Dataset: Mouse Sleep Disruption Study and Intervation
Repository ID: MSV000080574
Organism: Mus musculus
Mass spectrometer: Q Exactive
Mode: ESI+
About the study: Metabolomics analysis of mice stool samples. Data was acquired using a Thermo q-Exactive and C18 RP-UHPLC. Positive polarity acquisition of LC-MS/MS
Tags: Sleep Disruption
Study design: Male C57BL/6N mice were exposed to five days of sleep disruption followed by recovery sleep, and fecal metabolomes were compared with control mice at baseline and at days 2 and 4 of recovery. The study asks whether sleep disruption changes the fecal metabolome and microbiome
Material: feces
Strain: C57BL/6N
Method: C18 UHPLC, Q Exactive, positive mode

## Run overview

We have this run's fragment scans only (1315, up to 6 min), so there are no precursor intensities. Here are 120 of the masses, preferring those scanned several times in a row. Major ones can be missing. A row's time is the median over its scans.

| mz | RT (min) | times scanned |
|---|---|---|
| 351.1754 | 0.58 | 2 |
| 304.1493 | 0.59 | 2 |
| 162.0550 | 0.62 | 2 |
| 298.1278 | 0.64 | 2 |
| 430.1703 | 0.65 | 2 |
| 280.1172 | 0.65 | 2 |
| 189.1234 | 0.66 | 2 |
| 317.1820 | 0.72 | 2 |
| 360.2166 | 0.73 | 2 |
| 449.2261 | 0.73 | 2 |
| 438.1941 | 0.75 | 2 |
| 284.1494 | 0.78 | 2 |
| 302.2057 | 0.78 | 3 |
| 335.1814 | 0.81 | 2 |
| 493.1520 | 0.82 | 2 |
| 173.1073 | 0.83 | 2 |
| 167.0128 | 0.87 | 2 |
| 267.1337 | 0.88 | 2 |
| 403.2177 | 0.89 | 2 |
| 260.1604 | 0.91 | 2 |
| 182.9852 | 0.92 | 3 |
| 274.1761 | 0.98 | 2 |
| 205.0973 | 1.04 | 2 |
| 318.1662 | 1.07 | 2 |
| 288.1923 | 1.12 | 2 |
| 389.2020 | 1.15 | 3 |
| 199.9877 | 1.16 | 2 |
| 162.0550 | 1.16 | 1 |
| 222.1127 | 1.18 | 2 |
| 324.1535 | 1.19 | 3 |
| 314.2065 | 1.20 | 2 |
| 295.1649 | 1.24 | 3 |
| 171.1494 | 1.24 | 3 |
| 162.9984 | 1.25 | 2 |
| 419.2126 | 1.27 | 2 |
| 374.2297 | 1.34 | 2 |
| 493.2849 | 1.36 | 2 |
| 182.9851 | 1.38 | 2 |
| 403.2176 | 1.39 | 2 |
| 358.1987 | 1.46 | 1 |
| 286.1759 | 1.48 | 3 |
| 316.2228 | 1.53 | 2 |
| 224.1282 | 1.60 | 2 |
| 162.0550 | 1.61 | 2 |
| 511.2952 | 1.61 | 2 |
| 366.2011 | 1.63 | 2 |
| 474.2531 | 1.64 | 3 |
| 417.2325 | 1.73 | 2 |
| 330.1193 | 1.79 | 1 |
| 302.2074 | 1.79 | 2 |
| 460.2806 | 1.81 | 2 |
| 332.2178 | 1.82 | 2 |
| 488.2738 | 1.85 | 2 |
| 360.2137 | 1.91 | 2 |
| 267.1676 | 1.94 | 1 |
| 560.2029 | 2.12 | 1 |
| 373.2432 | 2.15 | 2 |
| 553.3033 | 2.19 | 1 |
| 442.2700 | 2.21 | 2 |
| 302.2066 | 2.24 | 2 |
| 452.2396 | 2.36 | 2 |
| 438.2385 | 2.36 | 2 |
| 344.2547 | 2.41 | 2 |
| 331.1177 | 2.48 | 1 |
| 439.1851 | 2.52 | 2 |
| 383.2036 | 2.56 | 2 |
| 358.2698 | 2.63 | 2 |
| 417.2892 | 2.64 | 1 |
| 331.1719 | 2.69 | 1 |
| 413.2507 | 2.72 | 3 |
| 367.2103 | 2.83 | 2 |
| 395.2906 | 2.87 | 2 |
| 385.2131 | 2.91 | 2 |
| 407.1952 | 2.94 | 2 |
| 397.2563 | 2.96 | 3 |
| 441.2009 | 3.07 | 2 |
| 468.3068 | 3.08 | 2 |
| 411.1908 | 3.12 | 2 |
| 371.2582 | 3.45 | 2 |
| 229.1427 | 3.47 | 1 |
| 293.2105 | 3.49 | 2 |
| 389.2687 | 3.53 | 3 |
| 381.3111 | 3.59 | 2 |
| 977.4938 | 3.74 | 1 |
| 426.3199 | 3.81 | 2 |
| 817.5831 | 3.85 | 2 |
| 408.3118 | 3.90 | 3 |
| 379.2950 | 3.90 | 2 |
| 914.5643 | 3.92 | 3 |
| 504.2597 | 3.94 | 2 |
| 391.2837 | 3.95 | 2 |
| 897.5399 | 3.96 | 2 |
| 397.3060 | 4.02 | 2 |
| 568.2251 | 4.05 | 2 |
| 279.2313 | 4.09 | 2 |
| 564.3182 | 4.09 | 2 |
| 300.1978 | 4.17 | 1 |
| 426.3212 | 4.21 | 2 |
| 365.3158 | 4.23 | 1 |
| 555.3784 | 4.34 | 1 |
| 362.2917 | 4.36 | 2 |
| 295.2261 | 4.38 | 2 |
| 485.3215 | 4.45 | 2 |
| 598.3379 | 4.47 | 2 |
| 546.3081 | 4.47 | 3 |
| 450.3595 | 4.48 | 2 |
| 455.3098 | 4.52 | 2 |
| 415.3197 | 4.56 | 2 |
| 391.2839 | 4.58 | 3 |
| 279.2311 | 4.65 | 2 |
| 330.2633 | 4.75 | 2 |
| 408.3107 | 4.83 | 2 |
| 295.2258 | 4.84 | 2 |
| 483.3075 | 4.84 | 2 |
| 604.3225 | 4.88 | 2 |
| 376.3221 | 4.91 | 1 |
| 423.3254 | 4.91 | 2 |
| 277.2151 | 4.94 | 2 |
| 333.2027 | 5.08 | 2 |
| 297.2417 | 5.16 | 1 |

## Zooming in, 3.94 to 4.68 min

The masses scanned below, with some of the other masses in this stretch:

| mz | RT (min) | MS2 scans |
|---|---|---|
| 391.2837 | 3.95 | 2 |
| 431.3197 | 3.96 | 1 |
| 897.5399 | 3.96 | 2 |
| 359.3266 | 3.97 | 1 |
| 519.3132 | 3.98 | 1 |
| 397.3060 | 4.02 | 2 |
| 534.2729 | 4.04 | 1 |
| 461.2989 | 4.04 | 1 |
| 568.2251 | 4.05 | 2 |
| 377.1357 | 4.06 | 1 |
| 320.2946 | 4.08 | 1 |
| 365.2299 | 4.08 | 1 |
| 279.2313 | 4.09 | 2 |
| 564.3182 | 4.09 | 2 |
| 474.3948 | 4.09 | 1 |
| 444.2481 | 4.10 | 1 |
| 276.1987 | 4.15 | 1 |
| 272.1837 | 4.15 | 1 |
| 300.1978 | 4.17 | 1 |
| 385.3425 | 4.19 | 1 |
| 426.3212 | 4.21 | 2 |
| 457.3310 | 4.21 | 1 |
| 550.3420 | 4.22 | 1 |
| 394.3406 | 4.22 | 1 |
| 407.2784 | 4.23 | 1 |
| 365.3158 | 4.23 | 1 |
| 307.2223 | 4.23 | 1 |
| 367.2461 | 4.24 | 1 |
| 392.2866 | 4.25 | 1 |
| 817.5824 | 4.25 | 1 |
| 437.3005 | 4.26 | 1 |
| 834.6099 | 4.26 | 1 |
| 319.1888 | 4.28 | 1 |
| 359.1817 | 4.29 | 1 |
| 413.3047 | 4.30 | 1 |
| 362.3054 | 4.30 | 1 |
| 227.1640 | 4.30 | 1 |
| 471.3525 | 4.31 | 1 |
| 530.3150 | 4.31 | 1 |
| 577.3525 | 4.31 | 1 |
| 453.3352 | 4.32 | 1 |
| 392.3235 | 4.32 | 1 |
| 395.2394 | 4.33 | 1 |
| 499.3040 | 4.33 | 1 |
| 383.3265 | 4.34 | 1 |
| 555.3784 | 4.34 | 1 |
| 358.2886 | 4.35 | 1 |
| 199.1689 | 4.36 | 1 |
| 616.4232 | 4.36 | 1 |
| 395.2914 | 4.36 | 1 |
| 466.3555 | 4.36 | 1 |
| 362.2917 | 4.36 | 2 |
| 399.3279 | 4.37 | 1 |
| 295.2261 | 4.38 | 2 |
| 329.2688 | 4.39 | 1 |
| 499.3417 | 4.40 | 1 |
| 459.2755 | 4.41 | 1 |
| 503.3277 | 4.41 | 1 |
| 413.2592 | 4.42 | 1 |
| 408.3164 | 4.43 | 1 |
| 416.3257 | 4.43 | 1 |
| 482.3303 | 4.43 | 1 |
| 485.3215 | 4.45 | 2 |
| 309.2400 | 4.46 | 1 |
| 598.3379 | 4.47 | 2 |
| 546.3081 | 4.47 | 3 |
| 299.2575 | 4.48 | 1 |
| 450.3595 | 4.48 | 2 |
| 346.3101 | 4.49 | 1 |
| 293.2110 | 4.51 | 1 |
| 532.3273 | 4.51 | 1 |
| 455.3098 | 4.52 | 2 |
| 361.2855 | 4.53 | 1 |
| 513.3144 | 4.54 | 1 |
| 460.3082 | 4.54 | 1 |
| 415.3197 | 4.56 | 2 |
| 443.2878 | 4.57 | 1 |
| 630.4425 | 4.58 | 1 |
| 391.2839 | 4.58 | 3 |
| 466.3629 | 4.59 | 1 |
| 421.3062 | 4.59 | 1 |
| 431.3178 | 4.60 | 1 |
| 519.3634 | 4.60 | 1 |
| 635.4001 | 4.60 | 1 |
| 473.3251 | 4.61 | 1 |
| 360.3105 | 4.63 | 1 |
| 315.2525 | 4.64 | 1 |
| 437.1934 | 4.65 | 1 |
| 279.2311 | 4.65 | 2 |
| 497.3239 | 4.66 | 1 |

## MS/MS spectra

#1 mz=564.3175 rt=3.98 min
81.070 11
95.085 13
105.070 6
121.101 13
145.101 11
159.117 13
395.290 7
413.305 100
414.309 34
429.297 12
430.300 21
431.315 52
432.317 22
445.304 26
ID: The ion is C27H50NO9S+.

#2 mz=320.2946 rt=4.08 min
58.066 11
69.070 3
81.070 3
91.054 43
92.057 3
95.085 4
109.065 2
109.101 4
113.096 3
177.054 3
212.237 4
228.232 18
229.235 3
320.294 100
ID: Ion C21H38NO+, likely [M]+ of C21H38NO; structure open. Likely class: Benzene and substituted derivatives.
Candidates for C21H38NO [M]+, with the chance of each:
  benzyl-(12-hydroxydodecyl)-dimethylazanium, C[N+](C)(CCCCCCCCCCCCO)Cc1ccccc1 48%
  benzyl-(2-hydroxydodecyl)-dimethylazanium, CCCCCCCCCCC(O)C[N+](C)(C)Cc1ccccc1 12%
  benzyl-(11-hydroxydodecyl)-dimethylazanium, CC(O)CCCCCCCCCC[N+](C)(C)Cc1ccccc1 10%
  none of these 30%
Peak assignments:
  m/z 58.066 C3H8N+
  m/z 69.070 C5H9+
  m/z 81.070 C6H9+
  m/z 91.054 C7H7+
  m/z 95.085 C7H11+
  m/z 109.065 C7H9O+
  m/z 109.101 C8H13+
  m/z 113.096 C7H13O+
  m/z 212.237 C14H30N+ loss of C7H8O
  m/z 228.232 C14H30NO+ loss of C7H8
  m/z 320.294 precursor

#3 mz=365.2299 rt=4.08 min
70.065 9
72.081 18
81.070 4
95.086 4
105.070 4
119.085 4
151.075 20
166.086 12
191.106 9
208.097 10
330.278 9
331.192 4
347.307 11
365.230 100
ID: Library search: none. No formula scored well. By mass alone: 119.085 C9H11+, 105.070 C8H9+, 95.086 C7H11+, 81.070 C6H9+, 72.081 C4H10N+, 70.065 C4H8N+.

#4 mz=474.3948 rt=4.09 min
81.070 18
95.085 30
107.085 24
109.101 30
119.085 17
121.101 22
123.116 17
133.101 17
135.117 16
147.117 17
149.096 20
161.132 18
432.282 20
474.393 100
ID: Ion C30H52NO3+, likely [M+NH4]+ of C30H48O3; structure open.
Peak assignments:
  m/z 81.070 C6H9+
  m/z 95.085 C7H11+
  m/z 107.085 C8H11+
  m/z 109.101 C8H13+
  m/z 119.085 C9H11+
  m/z 121.101 C9H13+
  m/z 123.116 C9H15+
  m/z 133.101 C10H13+
  m/z 135.117 C10H15+
  m/z 147.117 C11H15+
  m/z 149.096 C10H13O+
  m/z 161.132 C12H17+
  m/z 474.393 precursor

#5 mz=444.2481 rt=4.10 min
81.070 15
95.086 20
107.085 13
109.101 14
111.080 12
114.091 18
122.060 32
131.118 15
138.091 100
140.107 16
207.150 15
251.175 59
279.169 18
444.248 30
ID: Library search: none. Candidate ion formulas, none certain: C24H34N3O5+, score 0.25. By mass alone: 109.101 C8H13+, 107.085 C8H11+, 95.086 C7H11+, 81.070 C6H9+.

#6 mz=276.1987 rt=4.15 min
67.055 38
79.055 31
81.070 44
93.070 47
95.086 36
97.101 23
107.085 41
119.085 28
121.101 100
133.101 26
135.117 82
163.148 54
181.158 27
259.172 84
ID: Tentative composition C14H30NO2S+.
Peak assignments:
  m/z 67.055 C5H7+
  m/z 79.055 C6H7+
  m/z 81.070 C6H9+
  m/z 93.070 C7H9+
  m/z 95.086 C7H11+
  m/z 97.101 C7H13+ loss of C7H17NO2S
  m/z 107.085 C8H11+
  m/z 119.085 C9H11+
  m/z 121.101 C9H13+
  m/z 133.101 C10H13+
  m/z 135.117 C10H15+
  m/z 163.148 C12H19+
  m/z 181.158 C12H21O+
  m/z 259.172 C14H27O2S+ loss of NH3

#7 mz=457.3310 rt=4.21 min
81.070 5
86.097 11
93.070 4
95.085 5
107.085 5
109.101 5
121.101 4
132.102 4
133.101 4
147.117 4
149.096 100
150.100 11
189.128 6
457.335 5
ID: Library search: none. No formula scored well. By mass alone: 107.085 C8H11+, 86.097 C5H12N+, 81.070 C6H9+.

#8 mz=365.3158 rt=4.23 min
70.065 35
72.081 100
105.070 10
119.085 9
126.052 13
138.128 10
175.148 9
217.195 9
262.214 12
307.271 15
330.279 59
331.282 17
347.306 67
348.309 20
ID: A weak lead: FA 18:3;O amide of putrescine, C22H40N2O2, [M+H]+.
Peak assignments:
  m/z 70.065 C4H8N+
  m/z 72.081 C4H10N+
  m/z 105.070 C8H9+
  m/z 119.085 C9H11+
  m/z 138.128 C9H16N+
  m/z 175.148 C13H19+ loss of C9H22N2O2
  m/z 217.195 C16H25+ loss of C6H16N2O2
  m/z 330.279 C22H36NO+ loss of H2O + NH3
  m/z 347.306 C22H39N2O+ loss of H2O

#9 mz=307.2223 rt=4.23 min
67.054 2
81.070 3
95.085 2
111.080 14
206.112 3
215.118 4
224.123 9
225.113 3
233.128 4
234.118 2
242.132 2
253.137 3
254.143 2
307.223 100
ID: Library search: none. No formula scored well. By mass alone: 95.085 C7H11+, 81.070 C6H9+, 67.054 C5H7+.

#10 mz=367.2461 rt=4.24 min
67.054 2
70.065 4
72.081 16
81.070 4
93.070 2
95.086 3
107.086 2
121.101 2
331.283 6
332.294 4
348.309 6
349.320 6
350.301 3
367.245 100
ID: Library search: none. No formula scored well. By mass alone: 121.101 C9H13+, 107.086 C8H11+, 95.086 C7H11+, 93.070 C7H9+, 81.070 C6H9+, 72.081 C4H10N+, 70.065 C4H8N+, 67.054 C5H7+.

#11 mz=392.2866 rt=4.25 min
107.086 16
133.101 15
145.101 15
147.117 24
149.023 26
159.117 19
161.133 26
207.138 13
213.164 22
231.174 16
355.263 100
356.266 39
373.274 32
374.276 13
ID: Tentative composition C24H39O4+. Likely class: Steroids and steroid derivatives. The selected precursor is its M+1 isotope peak.

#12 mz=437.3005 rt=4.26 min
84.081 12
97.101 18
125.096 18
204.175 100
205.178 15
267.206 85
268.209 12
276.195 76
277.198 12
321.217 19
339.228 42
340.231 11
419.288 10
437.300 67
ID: Tentative composition C24H41N2O5+.
Peak assignments:
  m/z 84.081 C5H10N+
  m/z 97.101 C7H13+
  m/z 125.096 C8H13O+
  m/z 204.175 C14H22N+
  m/z 267.206 C15H27N2O2+ loss of C9H14O3
  m/z 276.195 C17H26NO2+ loss of C7H15NO3
  m/z 321.217 C18H29N2O3+ loss of C6H12O2
  m/z 339.228 C18H31N2O4+ loss of C6H10O
  m/z 419.288 C24H39N2O4+ loss of H2O
  m/z 437.300 precursor

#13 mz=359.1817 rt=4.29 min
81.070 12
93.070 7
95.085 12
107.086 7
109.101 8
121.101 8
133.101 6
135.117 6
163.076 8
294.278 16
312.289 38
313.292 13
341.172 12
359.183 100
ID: Ion C19H28NaO5+, likely [M+Na]+ of C19H28O5; structure open.
Peak assignments:
  m/z 81.070 C6H9+
  m/z 93.070 C7H9+
  m/z 95.085 C7H11+
  m/z 107.086 C8H11+
  m/z 109.101 C8H13+
  m/z 121.101 C9H13+
  m/z 133.101 C10H13+
  m/z 135.117 C10H15+
  m/z 163.076 C10H11O2+ loss of C9H17NaO3
  m/z 341.172 C19H26NaO4+ loss of H2O
  m/z 359.183 precursor

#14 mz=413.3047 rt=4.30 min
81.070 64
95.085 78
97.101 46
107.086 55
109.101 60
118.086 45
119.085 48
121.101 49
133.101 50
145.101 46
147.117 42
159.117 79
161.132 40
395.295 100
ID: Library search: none. No formula scored well. Precursor loses H2O to 395.295. By mass alone: 161.132 C12H17+, 159.117 C12H15+, 147.117 C11H15+, 145.101 C11H13+, 133.101 C10H13+, 121.101 C9H13+, 119.085 C9H11+, 118.086 C5H12NO2+, 109.101 C8H13+, 107.086 C8H11+, 97.101 C7H13+, 95.085 C7H11+, 81.070 C6H9+.

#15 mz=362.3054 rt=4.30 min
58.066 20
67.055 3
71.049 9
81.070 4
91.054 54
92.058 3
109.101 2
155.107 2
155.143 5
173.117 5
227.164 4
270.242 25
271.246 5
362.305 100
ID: Likely C[N+](C)(CCCCCCCCCCCCCC(=O)O)Cc1ccccc1 or a close isomer (C23H40NO2, [M]+). Likely class: Benzene and substituted derivatives.
Peak assignments:
  m/z 58.066 C3H8N+
  m/z 67.055 C5H7+
  m/z 71.049 C4H7O+
  m/z 81.070 C6H9+
  m/z 91.054 C7H7+
  m/z 109.101 C8H13+
  m/z 155.107 C9H15O2+
  m/z 155.143 C10H19O+
  m/z 270.242 C16H32NO2+ loss of C7H8
  m/z 362.305 precursor

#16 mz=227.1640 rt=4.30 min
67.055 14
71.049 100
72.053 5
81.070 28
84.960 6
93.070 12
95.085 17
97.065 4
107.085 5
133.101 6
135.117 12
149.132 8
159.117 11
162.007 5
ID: A weak lead: FA 12:2;O methyl ester, C13H22O3, [M+H]+.
Peak assignments:
  m/z 67.055 C5H7+ loss of C8H16O3
  m/z 71.049 C4H7O+ loss of C9H16O2
  m/z 81.070 C6H9+ loss of C7H14O3
  m/z 93.070 C7H9+ loss of C6H14O3
  m/z 95.085 C7H11+ loss of C6H12O3
  m/z 97.065 C6H9O+ loss of C7H14O2
  m/z 107.085 C8H11+ loss of C5H12O3
  m/z 133.101 C10H13+
  m/z 135.117 C10H15+ loss of C3H8O3
  m/z 149.132 C11H17+ loss of C2H6O3
  m/z 159.117 C12H15+

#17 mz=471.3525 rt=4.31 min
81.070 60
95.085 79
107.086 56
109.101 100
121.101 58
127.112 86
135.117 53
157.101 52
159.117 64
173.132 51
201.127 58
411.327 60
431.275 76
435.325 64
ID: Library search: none. No formula scored well. By mass alone: 173.132 C13H17+, 159.117 C12H15+, 157.101 C12H13+, 135.117 C10H15+, 121.101 C9H13+, 109.101 C8H13+, 107.086 C8H11+, 95.085 C7H11+, 81.070 C6H9+.

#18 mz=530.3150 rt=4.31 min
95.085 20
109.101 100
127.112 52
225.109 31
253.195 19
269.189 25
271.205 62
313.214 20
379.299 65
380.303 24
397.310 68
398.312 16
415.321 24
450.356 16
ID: Tentative composition C23H48NO12+. This spectrum alone may not be enough to confirm it.
Peak assignments:
  m/z 95.085 C7H11+
  m/z 109.101 C8H13+
  m/z 127.112 C8H15O+
  m/z 253.195 C19H25+
  m/z 269.189 C19H25O+
  m/z 271.205 C19H27O+

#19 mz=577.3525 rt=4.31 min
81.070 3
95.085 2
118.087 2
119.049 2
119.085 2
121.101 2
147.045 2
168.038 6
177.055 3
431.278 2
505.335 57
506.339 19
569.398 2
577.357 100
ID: Tentative composition C27H54NaO11+. A better scan would help confirm this.
Candidates for C27H54O11 [M+Na]+, with the chance of each:
  CCCCCCCCOCCOCCOCCOCCOCCOCCOCCOCCOCCC(=O)O 32%
  none of these 68%
Peak assignments:
  m/z 81.070 C6H9+
  m/z 121.101 C9H13+
  m/z 177.055 C10H9O3+
  m/z 577.357 precursor

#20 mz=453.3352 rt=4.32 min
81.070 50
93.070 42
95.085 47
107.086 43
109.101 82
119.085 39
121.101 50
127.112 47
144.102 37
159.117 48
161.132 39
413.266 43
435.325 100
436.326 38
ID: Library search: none. No formula scored well. Precursor loses H2O to 435.325. By mass alone: 161.132 C12H17+, 159.117 C12H15+, 121.101 C9H13+, 119.085 C9H11+, 109.101 C8H13+, 107.086 C8H11+, 95.085 C7H11+, 93.070 C7H9+, 81.070 C6H9+.

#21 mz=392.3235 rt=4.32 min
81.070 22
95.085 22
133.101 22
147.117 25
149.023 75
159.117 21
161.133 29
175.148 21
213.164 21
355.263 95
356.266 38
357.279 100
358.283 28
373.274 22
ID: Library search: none. No formula scored well. By mass alone: 161.133 C12H17+, 159.117 C12H15+, 147.117 C11H15+, 133.101 C10H13+, 95.085 C7H11+, 81.070 C6H9+.

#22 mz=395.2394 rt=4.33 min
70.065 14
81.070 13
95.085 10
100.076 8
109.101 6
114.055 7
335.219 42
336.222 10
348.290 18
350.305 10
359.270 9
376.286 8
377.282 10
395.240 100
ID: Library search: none. No formula scored well. Precursor loses C2H4O2 to 335.219. By mass alone: 114.055 C5H8NO2+, 109.101 C8H13+, 95.085 C7H11+, 81.070 C6H9+, 70.065 C4H8N+.

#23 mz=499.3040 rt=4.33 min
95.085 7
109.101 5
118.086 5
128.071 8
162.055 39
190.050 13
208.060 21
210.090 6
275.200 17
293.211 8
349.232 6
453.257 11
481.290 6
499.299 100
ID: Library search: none. No formula scored well. By mass alone: 128.071 C6H10NO2+, 118.086 C5H12NO2+, 109.101 C8H13+, 95.085 C7H11+.

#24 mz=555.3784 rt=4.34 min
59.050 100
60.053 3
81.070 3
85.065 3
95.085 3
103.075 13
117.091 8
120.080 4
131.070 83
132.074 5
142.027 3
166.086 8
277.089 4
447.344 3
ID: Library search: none. Candidate ion formulas, none certain: C33H51N2O5+, score 0.29. By mass alone: 59.050 C3H7O+.

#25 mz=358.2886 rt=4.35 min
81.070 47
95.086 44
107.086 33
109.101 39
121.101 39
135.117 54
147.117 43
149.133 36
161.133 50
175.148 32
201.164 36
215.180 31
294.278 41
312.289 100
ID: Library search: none. No formula scored well. By mass alone: 149.133 C11H17+, 147.117 C11H15+, 135.117 C10H15+, 121.101 C9H13+, 109.101 C8H13+, 107.086 C8H11+, 95.086 C7H11+, 81.070 C6H9+.

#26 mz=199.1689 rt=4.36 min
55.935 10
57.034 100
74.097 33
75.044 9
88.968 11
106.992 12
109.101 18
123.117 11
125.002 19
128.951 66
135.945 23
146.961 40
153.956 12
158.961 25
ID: The ion is C12H23O2+. A better scan would help confirm this. Much of the strong signal is not assigned to this ion.

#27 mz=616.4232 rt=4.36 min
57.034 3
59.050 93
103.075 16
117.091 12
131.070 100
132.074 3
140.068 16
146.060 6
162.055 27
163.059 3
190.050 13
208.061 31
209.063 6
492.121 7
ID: Tentative composition C29H62NO12+.
Peak assignments:
  m/z 59.050 C3H7O+
  m/z 103.075 C5H11O2+
  m/z 117.091 C6H13O2+
  m/z 131.070 C6H11O3+
  m/z 162.055 C9H8NO2+
  m/z 190.050 C10H8NO3+
  m/z 208.061 C10H10NO4+

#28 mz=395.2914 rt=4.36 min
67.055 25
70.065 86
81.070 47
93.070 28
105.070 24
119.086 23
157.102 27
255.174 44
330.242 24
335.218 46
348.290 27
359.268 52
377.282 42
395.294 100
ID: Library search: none. Candidate ion formulas, none certain: C22H39N2O4+, score 0.79. If right, neutral C22H38N2O4, [M+H]+. Under C22H39N2O4+: fragment formulas: 377.282 C22H37N2O3+, 359.268 C22H35N2O2+, 330.242 C21H32NO2+, 157.102 C12H13+, 119.086 C9H11+, 105.070 C8H9+, 93.070 C7H9+, 81.070 C6H9+, 70.065 C4H8N+, 67.055 C5H7+. Precursor loses H2O to 377.282.

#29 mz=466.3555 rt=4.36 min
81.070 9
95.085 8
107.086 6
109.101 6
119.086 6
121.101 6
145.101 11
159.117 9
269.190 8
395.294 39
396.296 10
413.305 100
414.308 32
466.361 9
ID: Ion C27H48NO5+, likely [M+NH4]+ of C27H44O5; structure open. Likely class: Steroids and steroid derivatives.
Candidates for C27H44O5 [M+NH4]+, with the chance of each:
  7beta,12alpha-Dihydroxy-3-oxo-5beta-cholestan-26-oic acid, CC(CCCC(C)C1CCC2C3C(O)CC4CC(=O)CCC4(C)C3CC(O)C12C)C(=O)O 13%
  none of these 87%
Peak assignments:
  m/z 81.070 C6H9+
  m/z 95.085 C7H11+
  m/z 107.086 C8H11+
  m/z 109.101 C8H13+
  m/z 119.086 C9H11+
  m/z 121.101 C9H13+
  m/z 145.101 C11H13+
  m/z 159.117 C12H15+
  m/z 395.294 C27H39O2+
  m/z 413.305 C27H41O3+ loss of 2 H2O + NH3

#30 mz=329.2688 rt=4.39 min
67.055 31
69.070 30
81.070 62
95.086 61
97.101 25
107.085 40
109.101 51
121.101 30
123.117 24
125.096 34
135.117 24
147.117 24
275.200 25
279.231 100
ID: Ion C19H37O4+, likely [M+H]+ of C19H36O4; structure open.
Peak assignments:
  m/z 67.055 C5H7+
  m/z 69.070 C5H9+
  m/z 81.070 C6H9+
  m/z 95.086 C7H11+
  m/z 97.101 C7H13+
  m/z 107.085 C8H11+
  m/z 109.101 C8H13+
  m/z 121.101 C9H13+
  m/z 123.117 C9H15+
  m/z 125.096 C8H13O+
  m/z 135.117 C10H15+
  m/z 147.117 C11H15+
  m/z 279.231 C18H31O2+

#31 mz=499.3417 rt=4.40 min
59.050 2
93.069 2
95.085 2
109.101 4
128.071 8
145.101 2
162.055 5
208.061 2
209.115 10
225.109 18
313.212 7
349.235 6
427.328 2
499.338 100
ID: Tentative composition C31H47O5+. A better scan would help confirm this.

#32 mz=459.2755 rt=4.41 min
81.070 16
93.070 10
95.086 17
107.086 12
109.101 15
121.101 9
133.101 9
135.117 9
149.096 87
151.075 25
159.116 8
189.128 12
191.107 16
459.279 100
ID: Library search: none. Candidate ion formulas, none certain: C24H43O6S+, score 0.41; C27H39O6+, score 0.21. By mass alone: 135.117 C10H15+, 133.101 C10H13+, 121.101 C9H13+, 109.101 C8H13+, 107.086 C8H11+, 95.086 C7H11+, 93.070 C7H9+, 81.070 C6H9+.

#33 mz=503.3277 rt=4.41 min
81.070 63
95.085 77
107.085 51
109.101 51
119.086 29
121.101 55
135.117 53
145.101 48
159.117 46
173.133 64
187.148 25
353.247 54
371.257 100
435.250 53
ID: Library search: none. No formula scored well. By mass alone: 173.133 C13H17+, 159.117 C12H15+, 145.101 C11H13+, 135.117 C10H15+, 121.101 C9H13+, 119.086 C9H11+, 109.101 C8H13+, 107.085 C8H11+, 95.085 C7H11+, 81.070 C6H9+.

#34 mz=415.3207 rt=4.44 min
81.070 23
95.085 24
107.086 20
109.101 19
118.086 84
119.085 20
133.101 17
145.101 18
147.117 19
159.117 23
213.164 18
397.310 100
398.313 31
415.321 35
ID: Likely trihydroxycholestanoic acid, CC(CCCC(C)C1CCC2C3C(O)CC4CC(O)CCC4(C)C3CC(O)C12C)C(=O)O or a close isomer (C27H46O5, [M+H-2H2O]+). Likely class: Steroids and steroid derivatives.
Candidates for C27H46O5 [M+H-2H2O]+, with the chance of each:
  trihydroxycholestanoic acid, CC(CCCC(C)C1CCC2C3C(O)CC4CC(O)CCC4(C)C3CC(O)C12C)C(=O)O 20%
  CC(CCCC(C)C1CC(O)C2C3C(O)CC4CC(O)CCC4(C)C3CCC12C)C(=O)O 6%
  CCC1C(O)C2C(CC(O)C3(C)C(C(C)CC(C)C(=O)O)CCC23)C2(C)CCC(O)CC12 4%
  none of these 70%
Peak assignments:
  m/z 81.070 C6H9+
  m/z 95.085 C7H11+
  m/z 107.086 C8H11+
  m/z 109.101 C8H13+
  m/z 119.085 C9H11+
  m/z 133.101 C10H13+
  m/z 145.101 C11H13+
  m/z 147.117 C11H15+
  m/z 159.117 C12H15+
  m/z 213.164 C16H21+
  m/z 397.310 C27H41O2+ loss of H2O
  m/z 415.321 precursor

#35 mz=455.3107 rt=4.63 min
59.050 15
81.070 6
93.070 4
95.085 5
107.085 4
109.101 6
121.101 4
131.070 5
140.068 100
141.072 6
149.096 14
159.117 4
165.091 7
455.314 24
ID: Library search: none. No formula scored well. By mass alone: 109.101 C8H13+, 95.085 C7H11+, 81.070 C6H9+, 59.050 C3H7O+.

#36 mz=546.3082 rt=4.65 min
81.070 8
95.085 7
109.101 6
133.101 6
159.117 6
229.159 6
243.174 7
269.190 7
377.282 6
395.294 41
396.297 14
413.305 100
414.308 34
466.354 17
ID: Tentative composition C27H48NO8S+. A better scan would help confirm this.

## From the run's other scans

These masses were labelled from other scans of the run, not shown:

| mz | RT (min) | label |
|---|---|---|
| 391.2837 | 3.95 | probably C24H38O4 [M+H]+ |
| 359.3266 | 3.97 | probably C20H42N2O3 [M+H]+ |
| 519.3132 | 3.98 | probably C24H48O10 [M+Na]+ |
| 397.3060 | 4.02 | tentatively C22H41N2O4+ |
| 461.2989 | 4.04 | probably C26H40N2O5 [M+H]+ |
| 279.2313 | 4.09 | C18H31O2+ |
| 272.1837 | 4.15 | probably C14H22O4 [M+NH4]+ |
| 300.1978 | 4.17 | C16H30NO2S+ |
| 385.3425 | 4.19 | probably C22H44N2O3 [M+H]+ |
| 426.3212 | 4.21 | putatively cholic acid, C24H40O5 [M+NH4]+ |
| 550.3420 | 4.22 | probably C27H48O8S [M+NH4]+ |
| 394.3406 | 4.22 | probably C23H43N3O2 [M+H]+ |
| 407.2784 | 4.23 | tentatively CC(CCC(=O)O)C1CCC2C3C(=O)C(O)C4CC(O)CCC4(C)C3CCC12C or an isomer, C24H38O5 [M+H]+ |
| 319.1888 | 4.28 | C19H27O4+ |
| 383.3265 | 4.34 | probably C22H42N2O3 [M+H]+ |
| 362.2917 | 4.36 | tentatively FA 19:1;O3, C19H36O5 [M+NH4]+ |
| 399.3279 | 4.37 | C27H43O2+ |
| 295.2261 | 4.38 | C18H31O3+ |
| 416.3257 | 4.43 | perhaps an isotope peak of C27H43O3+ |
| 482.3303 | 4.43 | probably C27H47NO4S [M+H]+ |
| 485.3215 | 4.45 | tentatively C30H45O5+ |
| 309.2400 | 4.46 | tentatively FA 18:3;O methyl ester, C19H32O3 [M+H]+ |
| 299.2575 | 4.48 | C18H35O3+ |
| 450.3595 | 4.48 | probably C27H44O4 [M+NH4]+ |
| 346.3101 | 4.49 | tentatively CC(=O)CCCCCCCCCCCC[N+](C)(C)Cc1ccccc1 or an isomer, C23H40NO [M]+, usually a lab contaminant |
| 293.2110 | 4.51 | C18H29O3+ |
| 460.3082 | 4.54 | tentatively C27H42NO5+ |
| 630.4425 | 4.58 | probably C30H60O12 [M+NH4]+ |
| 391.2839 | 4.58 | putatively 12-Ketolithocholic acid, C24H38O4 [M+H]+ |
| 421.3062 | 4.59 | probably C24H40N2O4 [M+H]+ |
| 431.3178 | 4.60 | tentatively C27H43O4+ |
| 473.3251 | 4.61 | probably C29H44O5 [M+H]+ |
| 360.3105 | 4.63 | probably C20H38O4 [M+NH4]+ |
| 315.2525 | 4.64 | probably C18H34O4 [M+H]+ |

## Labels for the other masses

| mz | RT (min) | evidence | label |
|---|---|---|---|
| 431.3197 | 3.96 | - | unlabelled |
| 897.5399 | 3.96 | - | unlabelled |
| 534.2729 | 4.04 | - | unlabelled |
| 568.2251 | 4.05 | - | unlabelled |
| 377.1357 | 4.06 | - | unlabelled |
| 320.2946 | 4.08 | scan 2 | probably C21H38NO [M]+ |
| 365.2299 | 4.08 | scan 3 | unlabelled |
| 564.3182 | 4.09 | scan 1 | probably C27H50NO9S+ |
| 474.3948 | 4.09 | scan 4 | probably C30H48O3 [M+NH4]+ |
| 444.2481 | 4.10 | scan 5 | unlabelled |
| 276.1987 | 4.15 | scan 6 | tentatively C14H30NO2S+ |
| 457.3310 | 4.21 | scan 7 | unlabelled |
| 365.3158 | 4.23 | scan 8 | tentatively FA 18:3;O amide of putrescine, C22H40N2O2 [M+H]+ |
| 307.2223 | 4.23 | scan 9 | unlabelled |
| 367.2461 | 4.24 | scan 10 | unlabelled |
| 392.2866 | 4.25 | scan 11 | perhaps an isotope peak of C24H39O4+ |
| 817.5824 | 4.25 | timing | probably [2M+H]+ of the molecule that gives 426.3212 (putatively cholic acid) |
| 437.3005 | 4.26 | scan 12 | tentatively C24H41N2O5+ |
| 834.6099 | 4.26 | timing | probably [2M+NH4]+ of the molecule that gives 426.3212 (putatively cholic acid) |
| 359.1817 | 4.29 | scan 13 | probably C19H28O5 [M+Na]+ |
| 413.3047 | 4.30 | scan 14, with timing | probably [M+H-2H2O]+ of the molecule that gives 466.3555 (C27H44O5) |
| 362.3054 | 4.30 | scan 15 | likely C[N+](C)(CCCCCCCCCCCCCC(=O)O)Cc1ccccc1 or an isomer, C23H40NO2 [M]+ |
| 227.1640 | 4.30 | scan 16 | tentatively FA 12:2;O methyl ester, C13H22O3 [M+H]+ |
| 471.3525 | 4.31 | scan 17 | unlabelled |
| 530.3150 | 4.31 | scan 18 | tentatively C23H48NO12+ |
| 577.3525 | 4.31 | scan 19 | tentatively C27H54NaO11+ |
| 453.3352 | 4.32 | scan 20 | unlabelled |
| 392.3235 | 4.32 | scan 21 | unlabelled |
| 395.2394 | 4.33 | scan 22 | unlabelled |
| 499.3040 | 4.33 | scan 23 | unlabelled |
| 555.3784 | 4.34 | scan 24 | unlabelled |
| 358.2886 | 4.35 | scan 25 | unlabelled |
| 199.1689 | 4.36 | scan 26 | probably C12H23O2+ (the spectrum may be mixed) |
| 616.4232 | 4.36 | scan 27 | tentatively C29H62NO12+ |
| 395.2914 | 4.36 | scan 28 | unlabelled |
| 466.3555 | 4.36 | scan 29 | probably C27H44O5 [M+NH4]+ |
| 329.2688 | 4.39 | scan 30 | probably C19H36O4 [M+H]+ |
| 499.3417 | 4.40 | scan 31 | tentatively C31H47O5+ |
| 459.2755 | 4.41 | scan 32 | unlabelled |
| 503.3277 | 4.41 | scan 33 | unlabelled |
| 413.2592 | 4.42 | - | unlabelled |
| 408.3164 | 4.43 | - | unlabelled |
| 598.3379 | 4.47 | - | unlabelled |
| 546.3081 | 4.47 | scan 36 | tentatively C27H48NO8S+ |
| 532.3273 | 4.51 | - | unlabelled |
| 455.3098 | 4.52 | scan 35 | unlabelled |
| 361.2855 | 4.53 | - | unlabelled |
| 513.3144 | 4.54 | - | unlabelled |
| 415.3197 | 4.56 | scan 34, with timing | likely trihydroxycholestanoic acid or an isomer, C27H46O5 [M+H-2H2O]+, though it may just be [M+H-H2O]+ of the molecule that gives 450.3595 (C27H44O4) |
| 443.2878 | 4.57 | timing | probably [M+Na]+ of the molecule that gives 421.3062 (C24H40N2O4) |
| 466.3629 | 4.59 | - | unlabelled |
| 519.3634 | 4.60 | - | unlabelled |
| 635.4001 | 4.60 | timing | probably [M+Na]+ of the molecule that gives 630.4425 (C30H60O12) |
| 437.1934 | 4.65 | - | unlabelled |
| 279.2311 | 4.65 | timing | probably [M+H-2H2O]+ of the molecule that gives 315.2525 (C18H34O4) |
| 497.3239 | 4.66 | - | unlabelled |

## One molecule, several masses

- At 4.21 min, 3 masses probably come from one molecule, putatively cholic acid (C24H40O5): 426.3212 [M+NH4]+, 817.5824 [2M+H]+ and 834.6099 [2M+NH4]+.
- At 4.36 min, 2 masses probably come from one molecule, C27H44O5: 466.3555 [M+NH4]+ and 413.3047 [M+H-2H2O]+.
- At 4.58 min, 2 masses probably come from one molecule, C30H60O12: 630.4425 [M+NH4]+ and 635.4001 [M+Na]+.
- At 4.59 min, 2 masses probably come from one molecule, C24H40N2O4: 421.3062 [M+H]+ and 443.2878 [M+Na]+.
- At 4.64 min, 2 masses probably come from one molecule, C18H34O4: 315.2525 [M+H]+ and 279.2311 [M+H-2H2O]+.